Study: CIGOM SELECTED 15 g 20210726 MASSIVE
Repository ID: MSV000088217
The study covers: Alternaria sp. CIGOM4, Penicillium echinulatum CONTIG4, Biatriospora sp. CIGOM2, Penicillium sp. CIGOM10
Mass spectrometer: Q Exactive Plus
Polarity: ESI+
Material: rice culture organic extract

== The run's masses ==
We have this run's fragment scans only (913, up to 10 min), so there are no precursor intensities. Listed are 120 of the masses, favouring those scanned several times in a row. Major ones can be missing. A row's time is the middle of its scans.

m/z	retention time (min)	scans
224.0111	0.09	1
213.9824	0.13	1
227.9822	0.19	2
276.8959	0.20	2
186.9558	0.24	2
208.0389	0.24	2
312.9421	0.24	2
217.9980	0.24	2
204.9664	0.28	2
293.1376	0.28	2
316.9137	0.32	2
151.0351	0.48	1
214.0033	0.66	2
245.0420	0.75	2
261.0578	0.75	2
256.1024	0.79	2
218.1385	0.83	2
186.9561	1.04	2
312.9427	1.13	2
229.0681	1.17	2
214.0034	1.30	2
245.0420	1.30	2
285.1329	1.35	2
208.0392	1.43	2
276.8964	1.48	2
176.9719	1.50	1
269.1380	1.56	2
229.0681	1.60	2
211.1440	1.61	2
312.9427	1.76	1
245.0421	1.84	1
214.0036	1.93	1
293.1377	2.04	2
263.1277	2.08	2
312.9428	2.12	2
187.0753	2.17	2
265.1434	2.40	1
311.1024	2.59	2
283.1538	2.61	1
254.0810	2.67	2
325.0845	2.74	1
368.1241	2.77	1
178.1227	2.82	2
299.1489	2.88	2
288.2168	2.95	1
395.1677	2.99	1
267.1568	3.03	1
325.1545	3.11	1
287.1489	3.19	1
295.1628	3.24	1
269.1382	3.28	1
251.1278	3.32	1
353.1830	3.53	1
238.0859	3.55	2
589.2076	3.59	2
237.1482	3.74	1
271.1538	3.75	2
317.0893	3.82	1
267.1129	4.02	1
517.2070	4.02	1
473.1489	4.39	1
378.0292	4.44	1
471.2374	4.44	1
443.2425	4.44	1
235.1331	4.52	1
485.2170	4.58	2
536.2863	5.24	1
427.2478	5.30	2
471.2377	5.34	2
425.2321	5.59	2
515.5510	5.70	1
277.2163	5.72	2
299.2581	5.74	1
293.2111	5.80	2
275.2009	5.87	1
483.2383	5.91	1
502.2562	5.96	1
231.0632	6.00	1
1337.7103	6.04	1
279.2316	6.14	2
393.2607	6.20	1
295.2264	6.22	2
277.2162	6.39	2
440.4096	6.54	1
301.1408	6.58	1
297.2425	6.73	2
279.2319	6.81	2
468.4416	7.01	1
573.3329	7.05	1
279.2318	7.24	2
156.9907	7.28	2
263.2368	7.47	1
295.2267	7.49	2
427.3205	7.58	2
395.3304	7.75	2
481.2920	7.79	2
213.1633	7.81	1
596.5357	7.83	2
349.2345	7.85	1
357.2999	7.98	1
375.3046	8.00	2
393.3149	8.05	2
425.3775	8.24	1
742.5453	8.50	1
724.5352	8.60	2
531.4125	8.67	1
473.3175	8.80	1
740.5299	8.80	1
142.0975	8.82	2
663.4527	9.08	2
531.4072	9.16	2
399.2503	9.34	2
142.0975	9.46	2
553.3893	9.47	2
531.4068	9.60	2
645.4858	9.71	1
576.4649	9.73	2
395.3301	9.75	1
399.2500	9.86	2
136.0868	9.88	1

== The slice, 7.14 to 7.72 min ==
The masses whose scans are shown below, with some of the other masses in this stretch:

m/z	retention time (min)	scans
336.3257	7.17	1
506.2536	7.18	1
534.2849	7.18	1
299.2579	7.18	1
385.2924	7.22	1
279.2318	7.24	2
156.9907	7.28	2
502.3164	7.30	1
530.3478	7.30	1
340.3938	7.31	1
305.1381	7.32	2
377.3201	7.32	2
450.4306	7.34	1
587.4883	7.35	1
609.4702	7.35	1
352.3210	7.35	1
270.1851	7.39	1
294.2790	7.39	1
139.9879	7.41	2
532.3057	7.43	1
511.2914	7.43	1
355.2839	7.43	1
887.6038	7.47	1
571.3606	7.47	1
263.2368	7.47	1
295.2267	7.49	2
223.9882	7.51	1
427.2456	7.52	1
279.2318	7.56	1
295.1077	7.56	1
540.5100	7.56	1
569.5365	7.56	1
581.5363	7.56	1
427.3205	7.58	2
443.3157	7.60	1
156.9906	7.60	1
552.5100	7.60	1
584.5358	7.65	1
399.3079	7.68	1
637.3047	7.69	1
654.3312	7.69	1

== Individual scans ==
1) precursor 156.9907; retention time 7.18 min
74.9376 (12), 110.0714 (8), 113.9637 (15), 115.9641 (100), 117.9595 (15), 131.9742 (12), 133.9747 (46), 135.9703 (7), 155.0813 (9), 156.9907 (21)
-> No annotation.

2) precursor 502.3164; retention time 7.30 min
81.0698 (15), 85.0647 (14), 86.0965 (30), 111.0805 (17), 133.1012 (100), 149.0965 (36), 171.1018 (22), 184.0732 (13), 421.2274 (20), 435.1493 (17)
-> Composition C29H44NO6+; not identified further.
Annotated peaks: m/z 81.0698 C6H9+; m/z 85.0647 C5H9O+; m/z 111.0805 C7H11O+; m/z 133.1012 C10H13+; m/z 149.0965 C10H13O+; m/z 171.1018 C9H15O3+

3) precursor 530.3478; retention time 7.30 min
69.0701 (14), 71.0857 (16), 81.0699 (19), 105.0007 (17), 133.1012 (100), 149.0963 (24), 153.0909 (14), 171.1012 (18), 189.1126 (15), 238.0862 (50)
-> Tentative composition C31H48NO6+.
Annotated peaks: m/z 69.0701 C5H9+; m/z 71.0857 C5H11+; m/z 81.0699 C6H9+; m/z 133.1012 C10H13+; m/z 149.0963 C10H13O+; m/z 153.0909 C9H13O2+; m/z 171.1012 C9H15O3+; m/z 189.1126 C9H17O4+; m/z 238.0862 C15H12NO2+

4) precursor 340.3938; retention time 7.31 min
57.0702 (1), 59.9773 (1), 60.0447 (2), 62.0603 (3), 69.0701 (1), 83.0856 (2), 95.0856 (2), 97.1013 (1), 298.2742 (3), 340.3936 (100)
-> Low-mass fragments fit 97.1013 C7H13+, 95.0856 C7H11+, 83.0856 C6H11+, 69.0701 C5H9+, 62.0603 C2H8NO+, 60.0447 C2H6NO+, 57.0702 C4H9+.

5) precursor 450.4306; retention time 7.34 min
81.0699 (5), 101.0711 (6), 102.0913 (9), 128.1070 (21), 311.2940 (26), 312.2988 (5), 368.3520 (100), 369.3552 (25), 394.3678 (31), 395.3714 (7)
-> Composition C29H56NO2+; not identified further. A better scan would help confirm this.
Annotated peaks: m/z 81.0699 C6H9+; m/z 102.0913 C5H12NO+; m/z 128.1070 C7H14NO+; m/z 311.2940 C20H39O2+ loss of C9H17N; m/z 368.3520 C23H46NO2+ loss of C6H10; m/z 394.3678 C25H48NO2+ loss of C4H8

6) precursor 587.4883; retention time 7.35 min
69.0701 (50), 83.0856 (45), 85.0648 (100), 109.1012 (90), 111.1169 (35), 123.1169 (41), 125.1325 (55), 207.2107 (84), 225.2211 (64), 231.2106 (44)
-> Tentative formulas, best first: C34H67O7+, score 0.88. The first would be C34H66O7 as [M+H]+. Under C34H67O7+: assigned product ions: 231.2106 C17H27+, 225.2211 C15H29O+, 207.2107 C15H27+, 125.1325 C9H17+, 123.1169 C9H15+, 111.1169 C8H15+, 109.1012 C8H13+, 85.0648 C5H9O+, 83.0856 C6H11+, 69.0701 C5H9+.

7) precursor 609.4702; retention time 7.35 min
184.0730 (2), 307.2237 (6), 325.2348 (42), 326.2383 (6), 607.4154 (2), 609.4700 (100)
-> Tentative composition C34H66NaO7+.
Annotated peaks: m/z 307.2237 C17H32NaO3+; m/z 325.2348 C17H34NaO4+; m/z 609.4700 precursor
Candidates for C34H66O7 [M+Na]+, with the chance of each: CCCCCCCCCCCCCCC(O)(CO)C(=O)OC(=O)C(O)(CO)CCCCCCCCCCCCCC 11%; CCCCCCCC(O)(CCCCCCC)C(O)C(=O)OC(=O)C(O)C(O)(CCCCCCC)CCCCCCC 4%; other 85%

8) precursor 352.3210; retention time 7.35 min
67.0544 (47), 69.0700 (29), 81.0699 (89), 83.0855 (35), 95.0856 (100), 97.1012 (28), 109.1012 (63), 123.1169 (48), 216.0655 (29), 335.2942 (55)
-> A weak lead: FA 22:3, C22H38O2, [M+NH4]+.
Annotated peaks: m/z 67.0544 C5H7+; m/z 69.0700 C5H9+; m/z 81.0699 C6H9+; m/z 83.0855 C6H11+; m/z 95.0856 C7H11+; m/z 97.1012 C7H13+; m/z 109.1012 C8H13+; m/z 123.1169 C9H15+; m/z 335.2942 C22H39O2+ loss of NH3

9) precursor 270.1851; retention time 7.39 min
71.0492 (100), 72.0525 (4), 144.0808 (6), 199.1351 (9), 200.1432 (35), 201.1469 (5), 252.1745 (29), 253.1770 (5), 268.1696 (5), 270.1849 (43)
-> C18H24NO+; most likely C18H23NO as [M+H]+. No structure assigned.
Annotated peaks: m/z 71.0492 C4H7O+ loss of C14H17N; m/z 144.0808 C10H10N+ loss of C8H14O; m/z 200.1432 C14H18N+ loss of C4H6O; m/z 252.1745 C18H22N+ loss of H2O; m/z 270.1849 precursor

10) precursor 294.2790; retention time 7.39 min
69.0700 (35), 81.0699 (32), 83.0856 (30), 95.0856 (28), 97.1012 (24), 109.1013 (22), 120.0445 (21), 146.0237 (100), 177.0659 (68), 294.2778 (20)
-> Composition C19H36NO+; not identified further.
Annotated peaks: m/z 69.0700 C5H9+; m/z 81.0699 C6H9+; m/z 83.0856 C6H11+; m/z 95.0856 C7H11+ loss of C12H25NO; m/z 97.1012 C7H13+ loss of C12H23NO; m/z 109.1013 C8H13+ loss of C11H23NO; m/z 294.2778 precursor

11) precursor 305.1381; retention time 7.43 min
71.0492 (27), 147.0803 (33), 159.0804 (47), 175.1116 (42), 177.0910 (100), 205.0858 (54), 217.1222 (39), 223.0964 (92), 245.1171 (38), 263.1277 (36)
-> Tentative composition C17H21O5+.
Annotated peaks: m/z 71.0492 C4H7O+; m/z 147.0803 C10H11O+ loss of C7H10O4; m/z 159.0804 C11H11O+ loss of C6H10O4; m/z 175.1116 C12H15O+ loss of C5H6O4; m/z 177.0910 C11H13O2+ loss of C6H8O3; m/z 205.0858 C12H13O3+ loss of C5H8O2; m/z 217.1222 C14H17O2+ loss of C3H4O3; m/z 223.0964 C12H15O4+ loss of C5H6O; m/z 245.1171 C15H17O3+ loss of C2H4O2; m/z 263.1277 C15H19O4+ loss of C2H2O

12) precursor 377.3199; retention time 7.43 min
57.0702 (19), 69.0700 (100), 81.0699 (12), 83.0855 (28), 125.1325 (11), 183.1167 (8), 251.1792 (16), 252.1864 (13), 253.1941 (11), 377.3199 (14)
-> Composition C28H41+; not identified further. Likely class: Steroids and steroid derivatives.
Annotated peaks: m/z 57.0702 C4H9+; m/z 69.0700 C5H9+; m/z 81.0699 C6H9+; m/z 83.0855 C6H11+; m/z 125.1325 C9H17+; m/z 183.1167 C14H15+ loss of C14H26; m/z 251.1792 C19H23+ loss of C9H18; m/z 252.1864 C19H24+•; m/z 253.1941 C19H25+ loss of C9H16; m/z 377.3199 precursor

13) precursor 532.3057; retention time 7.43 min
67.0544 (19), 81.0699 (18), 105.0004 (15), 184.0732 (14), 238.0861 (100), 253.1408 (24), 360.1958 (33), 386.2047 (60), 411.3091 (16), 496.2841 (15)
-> Neutral losses: 2 H2O to 496.2841. Low-mass fragments fit 81.0699 C6H9+, 67.0544 C5H7+.

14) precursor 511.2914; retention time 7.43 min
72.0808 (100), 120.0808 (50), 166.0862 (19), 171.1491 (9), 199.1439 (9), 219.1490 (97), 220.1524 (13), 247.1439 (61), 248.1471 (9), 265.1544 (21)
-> Tentatively Bilaid A, CC(C)C(NC(=O)C(N)Cc1ccccc1)C(=O)NC(C(=O)NC(Cc1ccccc1)C(=O)O)C(C)C or a related isomer (C28H38N4O5, [M+H]+).
Annotated peaks: m/z 72.0808 C4H10N+; m/z 120.0808 C8H10N+; m/z 166.0862 C9H12NO2+; m/z 171.1491 C9H19N2O+; m/z 199.1439 C10H19N2O2+; m/z 219.1490 C13H19N2O+; m/z 247.1439 C14H19N2O2+; m/z 265.1544 C14H21N2O3+
Candidates for C28H38N4O5 [M+H]+, with the chance of each: Bilaid A, CC(C)C(NC(=O)C(N)Cc1ccccc1)C(=O)NC(C(=O)NC(Cc1ccccc1)C(=O)O)C(C)C 42%; other 58%

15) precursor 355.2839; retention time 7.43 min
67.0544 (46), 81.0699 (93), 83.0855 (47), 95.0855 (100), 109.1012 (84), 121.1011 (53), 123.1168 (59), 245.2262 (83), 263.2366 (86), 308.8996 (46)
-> C21H39O4+; most likely C21H38O4 as [M+H]+. No structure assigned.
Annotated peaks: m/z 67.0544 C5H7+; m/z 81.0699 C6H9+; m/z 83.0855 C6H11+; m/z 95.0855 C7H11+; m/z 109.1012 C8H13+; m/z 121.1011 C9H13+; m/z 123.1168 C9H15+; m/z 245.2262 C18H29+; m/z 263.2366 C18H31O+ loss of C3H8O3

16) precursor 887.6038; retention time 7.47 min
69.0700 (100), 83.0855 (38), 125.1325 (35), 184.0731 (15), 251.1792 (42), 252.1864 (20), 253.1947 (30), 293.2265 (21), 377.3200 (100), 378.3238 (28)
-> Low-mass fragments fit 125.1325 C9H17+, 83.0855 C6H11+, 69.0700 C5H9+.

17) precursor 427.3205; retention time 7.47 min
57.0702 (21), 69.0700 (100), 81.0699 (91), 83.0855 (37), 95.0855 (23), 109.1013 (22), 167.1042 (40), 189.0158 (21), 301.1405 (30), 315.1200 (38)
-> Composition C28H43O3+; not identified further.
Annotated peaks: m/z 57.0702 C4H9+; m/z 69.0700 C5H9+; m/z 81.0699 C6H9+; m/z 83.0855 C6H11+; m/z 95.0855 C7H11+; m/z 109.1013 C8H13+

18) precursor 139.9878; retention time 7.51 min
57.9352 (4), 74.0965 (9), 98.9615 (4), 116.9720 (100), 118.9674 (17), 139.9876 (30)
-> Likely inorganic or metal-containing ion.

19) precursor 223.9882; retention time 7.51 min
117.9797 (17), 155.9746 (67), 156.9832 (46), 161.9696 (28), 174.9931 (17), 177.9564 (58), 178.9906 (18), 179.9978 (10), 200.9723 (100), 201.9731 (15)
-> Likely inorganic or metal-containing ion.

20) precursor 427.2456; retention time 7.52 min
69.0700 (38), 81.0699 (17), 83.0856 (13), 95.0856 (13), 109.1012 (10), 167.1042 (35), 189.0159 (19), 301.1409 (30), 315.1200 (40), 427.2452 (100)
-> Low-mass fragments fit 109.1012 C8H13+, 95.0856 C7H11+, 83.0856 C6H11+, 81.0699 C6H9+, 69.0700 C5H9+. Tentative formulas, best first: C24H36NaO5+, score 0.08.

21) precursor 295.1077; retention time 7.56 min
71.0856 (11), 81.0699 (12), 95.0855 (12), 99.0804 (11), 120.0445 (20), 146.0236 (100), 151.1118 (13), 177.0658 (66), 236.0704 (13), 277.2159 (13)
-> [M+H]+ of C17H14N2O3; probably cyclopenin, CN1C(=O)c2ccccc2N=C(O)C12OC2c1ccccc1 or a near isomer. Likely class: Benzodiazepines.
Annotated peaks: m/z 81.0699 C6H9+; m/z 120.0445 C7H6NO+ loss of C10H9NO2; m/z 177.0658 C9H9N2O2+ loss of C8H6O; m/z 236.0704 C15H10NO2+ loss of C2H5NO
Candidates for C17H14N2O3 [M+H]+, with the chance of each: cyclopenin, CN1C(=O)c2ccccc2N=C(O)C12OC2c1ccccc1 30%; other 70%

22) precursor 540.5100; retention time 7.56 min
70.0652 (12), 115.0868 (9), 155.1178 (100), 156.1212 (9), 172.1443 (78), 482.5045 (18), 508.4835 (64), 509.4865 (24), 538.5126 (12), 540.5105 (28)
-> Neutral losses: CH4O to 508.4835. Low-mass fragments fit 172.1443 C8H18N3O+, 155.1178 C8H15N2O+, 115.0868 C5H11N2O+, 70.0652 C4H8N+. Tentative formulas, best first: C32H66N3O3+, score 0.17.

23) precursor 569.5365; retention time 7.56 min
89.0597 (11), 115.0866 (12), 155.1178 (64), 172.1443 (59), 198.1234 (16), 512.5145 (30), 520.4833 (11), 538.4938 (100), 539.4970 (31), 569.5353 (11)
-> Neutral losses: CH5N to 538.4938. Low-mass fragments fit 172.1443 C8H18N3O+, 155.1178 C8H15N2O+, 115.0866 C5H11N2O+, 89.0597 C4H9O2+. Tentative formulas, best first: C33H69N4O3+, score 0.10.

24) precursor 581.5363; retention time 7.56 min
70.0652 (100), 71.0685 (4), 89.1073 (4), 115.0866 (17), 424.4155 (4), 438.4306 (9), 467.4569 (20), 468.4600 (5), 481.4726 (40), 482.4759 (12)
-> Low-mass fragments fit 115.0866 C5H11N2O+, 70.0652 C4H8N+. Tentative formulas, best first: C34H69N4O3+, score 0.32.

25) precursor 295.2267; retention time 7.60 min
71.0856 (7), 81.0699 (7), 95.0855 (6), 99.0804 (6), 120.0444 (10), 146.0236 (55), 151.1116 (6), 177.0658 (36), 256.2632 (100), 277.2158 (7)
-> Composition C18H31O3+; not identified further. Some main peaks are unassigned, so the spectrum may be mixed.

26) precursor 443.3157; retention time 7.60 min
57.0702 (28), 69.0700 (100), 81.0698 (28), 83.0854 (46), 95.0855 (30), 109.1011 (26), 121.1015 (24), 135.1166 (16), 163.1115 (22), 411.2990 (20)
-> Tentative composition C28H43O4+. This ion alone may not settle the call.
Annotated peaks: m/z 57.0702 C4H9+; m/z 69.0700 C5H9+; m/z 81.0698 C6H9+; m/z 83.0854 C6H11+; m/z 95.0855 C7H11+; m/z 109.1011 C8H13+; m/z 121.1015 C9H13+; m/z 135.1166 C10H15+; m/z 163.1115 C11H15O+

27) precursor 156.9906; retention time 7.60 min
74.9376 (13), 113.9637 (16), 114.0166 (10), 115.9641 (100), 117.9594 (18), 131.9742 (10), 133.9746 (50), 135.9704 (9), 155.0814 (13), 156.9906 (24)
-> No annotation.

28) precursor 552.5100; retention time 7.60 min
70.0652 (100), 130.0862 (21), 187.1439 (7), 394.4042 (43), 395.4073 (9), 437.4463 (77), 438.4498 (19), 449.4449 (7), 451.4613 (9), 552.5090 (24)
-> Low-mass fragments fit 130.0862 C6H12NO2+, 70.0652 C4H8N+.

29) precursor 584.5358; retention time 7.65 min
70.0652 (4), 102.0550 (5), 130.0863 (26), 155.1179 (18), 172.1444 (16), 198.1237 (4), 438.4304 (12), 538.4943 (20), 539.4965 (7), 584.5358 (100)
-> Neutral losses: C2H6O to 538.4943. Tentative formulas, best first: C34H70N3O4+, score 0.79. Under C34H70N3O4+: assigned ions: 538.4943 C32H64N3O3+, 438.4304 C28H56NO2+, 198.1237 C9H16N3O2+, 172.1444 C8H18N3O+, 155.1179 C8H15N2O+, 130.0863 C6H12NO2+, 102.0550 C4H8NO2+, 70.0652 C4H8N+.

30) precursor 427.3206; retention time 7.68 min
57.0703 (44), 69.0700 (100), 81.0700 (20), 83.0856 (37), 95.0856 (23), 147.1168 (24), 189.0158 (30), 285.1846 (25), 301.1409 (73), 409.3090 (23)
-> Composition C28H43O3+; not identified further.
Annotated peaks: m/z 57.0703 C4H9+; m/z 69.0700 C5H9+; m/z 81.0700 C6H9+; m/z 83.0856 C6H11+; m/z 95.0856 C7H11+; m/z 147.1168 C11H15+; m/z 285.1846 C19H25O2+ loss of C9H18O; m/z 409.3090 C28H41O2+ loss of H2O

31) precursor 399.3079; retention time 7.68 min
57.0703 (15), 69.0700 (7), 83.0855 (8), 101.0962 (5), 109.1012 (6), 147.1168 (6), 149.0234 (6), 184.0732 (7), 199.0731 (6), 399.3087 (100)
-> Low-mass fragments fit 147.1168 C11H15+, 109.1012 C8H13+, 101.0962 C6H13O+, 83.0855 C6H11+, 69.0700 C5H9+, 57.0703 C4H9+.

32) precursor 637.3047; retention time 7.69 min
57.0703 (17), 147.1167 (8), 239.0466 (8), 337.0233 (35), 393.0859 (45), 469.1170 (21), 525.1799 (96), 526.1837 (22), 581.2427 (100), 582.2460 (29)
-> Tentative composition C33H51O8P2+.
Annotated peaks: m/z 57.0703 C4H9+; m/z 147.1167 C11H15+; m/z 239.0466 C11H12O4P+; m/z 337.0233 C11H15O8P2+; m/z 393.0859 C15H23O8P2+; m/z 469.1170 C21H27O8P2+ loss of C12H24; m/z 525.1799 C25H35O8P2+ loss of C8H16; m/z 581.2427 C29H43O8P2+ loss of C4H8
Candidates for C33H50O8P2 [M+H]+, with the chance of each: CC(C)(C)c1ccc(OP2(=O)OCC3(CO2)COP(=O)(Oc2ccc(C(C)(C)C)cc2C(C)(C)C)OC3)c(C(C)(C)C)c1 47%; other 53%

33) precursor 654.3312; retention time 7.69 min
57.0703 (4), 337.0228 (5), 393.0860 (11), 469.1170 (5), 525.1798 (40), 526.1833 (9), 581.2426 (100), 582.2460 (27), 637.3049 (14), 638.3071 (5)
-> Tentative composition C33H54NO8P2+. The call may need more than this one scan.
Annotated peaks: m/z 337.0228 C11H15O8P2+; m/z 393.0860 C15H23O8P2+; m/z 469.1170 C21H27O8P2+ loss of C12H27N; m/z 525.1798 C25H35O8P2+ loss of C8H19N; m/z 581.2426 C29H43O8P2+ loss of C4H11N; m/z 637.3049 C33H51O8P2+ loss of NH3
Candidates for C33H50O8P2 [M+NH4]+, with the chance of each: CC(C)(C)c1ccc(OP2(=O)OCC3(CO2)COP(=O)(Oc2ccc(C(C)(C)C)cc2C(C)(C)C)OC3)c(C(C)(C)C)c1 34%; other 66%

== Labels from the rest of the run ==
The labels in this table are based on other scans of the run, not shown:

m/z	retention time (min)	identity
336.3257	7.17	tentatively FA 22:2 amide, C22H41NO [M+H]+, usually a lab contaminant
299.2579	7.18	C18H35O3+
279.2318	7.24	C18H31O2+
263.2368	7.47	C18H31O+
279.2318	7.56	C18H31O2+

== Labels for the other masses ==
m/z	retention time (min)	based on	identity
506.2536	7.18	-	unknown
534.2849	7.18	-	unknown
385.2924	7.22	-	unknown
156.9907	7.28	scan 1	unknown
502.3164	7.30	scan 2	C29H44NO6+
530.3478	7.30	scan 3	tentatively C31H48NO6+
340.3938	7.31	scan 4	unknown
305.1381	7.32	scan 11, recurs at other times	tentatively C17H21O5+ (perhaps background, or a peak's tail)
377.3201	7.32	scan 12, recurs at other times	C28H41+ (perhaps background, or a peak's tail)
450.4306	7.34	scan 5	probably C29H56NO2+
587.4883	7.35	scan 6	unknown
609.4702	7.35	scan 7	tentatively C34H66NaO7+
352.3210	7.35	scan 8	tentatively FA 22:3, C22H38O2 [M+NH4]+
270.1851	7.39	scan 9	probably C18H23NO [M+H]+
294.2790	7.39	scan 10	C19H36NO+
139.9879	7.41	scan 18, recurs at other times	probably an inorganic or metal-containing ion (perhaps background, or a peak's tail)
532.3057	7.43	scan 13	unknown
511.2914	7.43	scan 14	tentatively Bilaid A or an isomer, C28H38N4O5 [M+H]+
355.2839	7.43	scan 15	probably C21H38O4 [M+H]+
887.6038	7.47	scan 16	unknown
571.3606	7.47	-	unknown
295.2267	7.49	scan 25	probably C18H31O3+ (the spectrum may be mixed)
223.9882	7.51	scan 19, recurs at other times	probably an inorganic or metal-containing ion (perhaps background, or a peak's tail)
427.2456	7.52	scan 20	unknown
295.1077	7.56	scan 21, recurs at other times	likely cyclopenin or an isomer, C17H14N2O3 [M+H]+ (perhaps background, or a peak's tail)
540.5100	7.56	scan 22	unknown
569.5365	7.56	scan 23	unknown
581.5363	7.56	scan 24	unknown
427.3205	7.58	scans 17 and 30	C28H43O3+
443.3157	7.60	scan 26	tentatively C28H43O4+
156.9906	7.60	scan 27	unknown
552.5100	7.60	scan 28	unknown
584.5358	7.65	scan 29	unknown
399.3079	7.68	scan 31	unknown
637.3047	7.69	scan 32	tentatively C33H51O8P2+
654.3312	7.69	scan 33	tentatively C33H54NO8P2+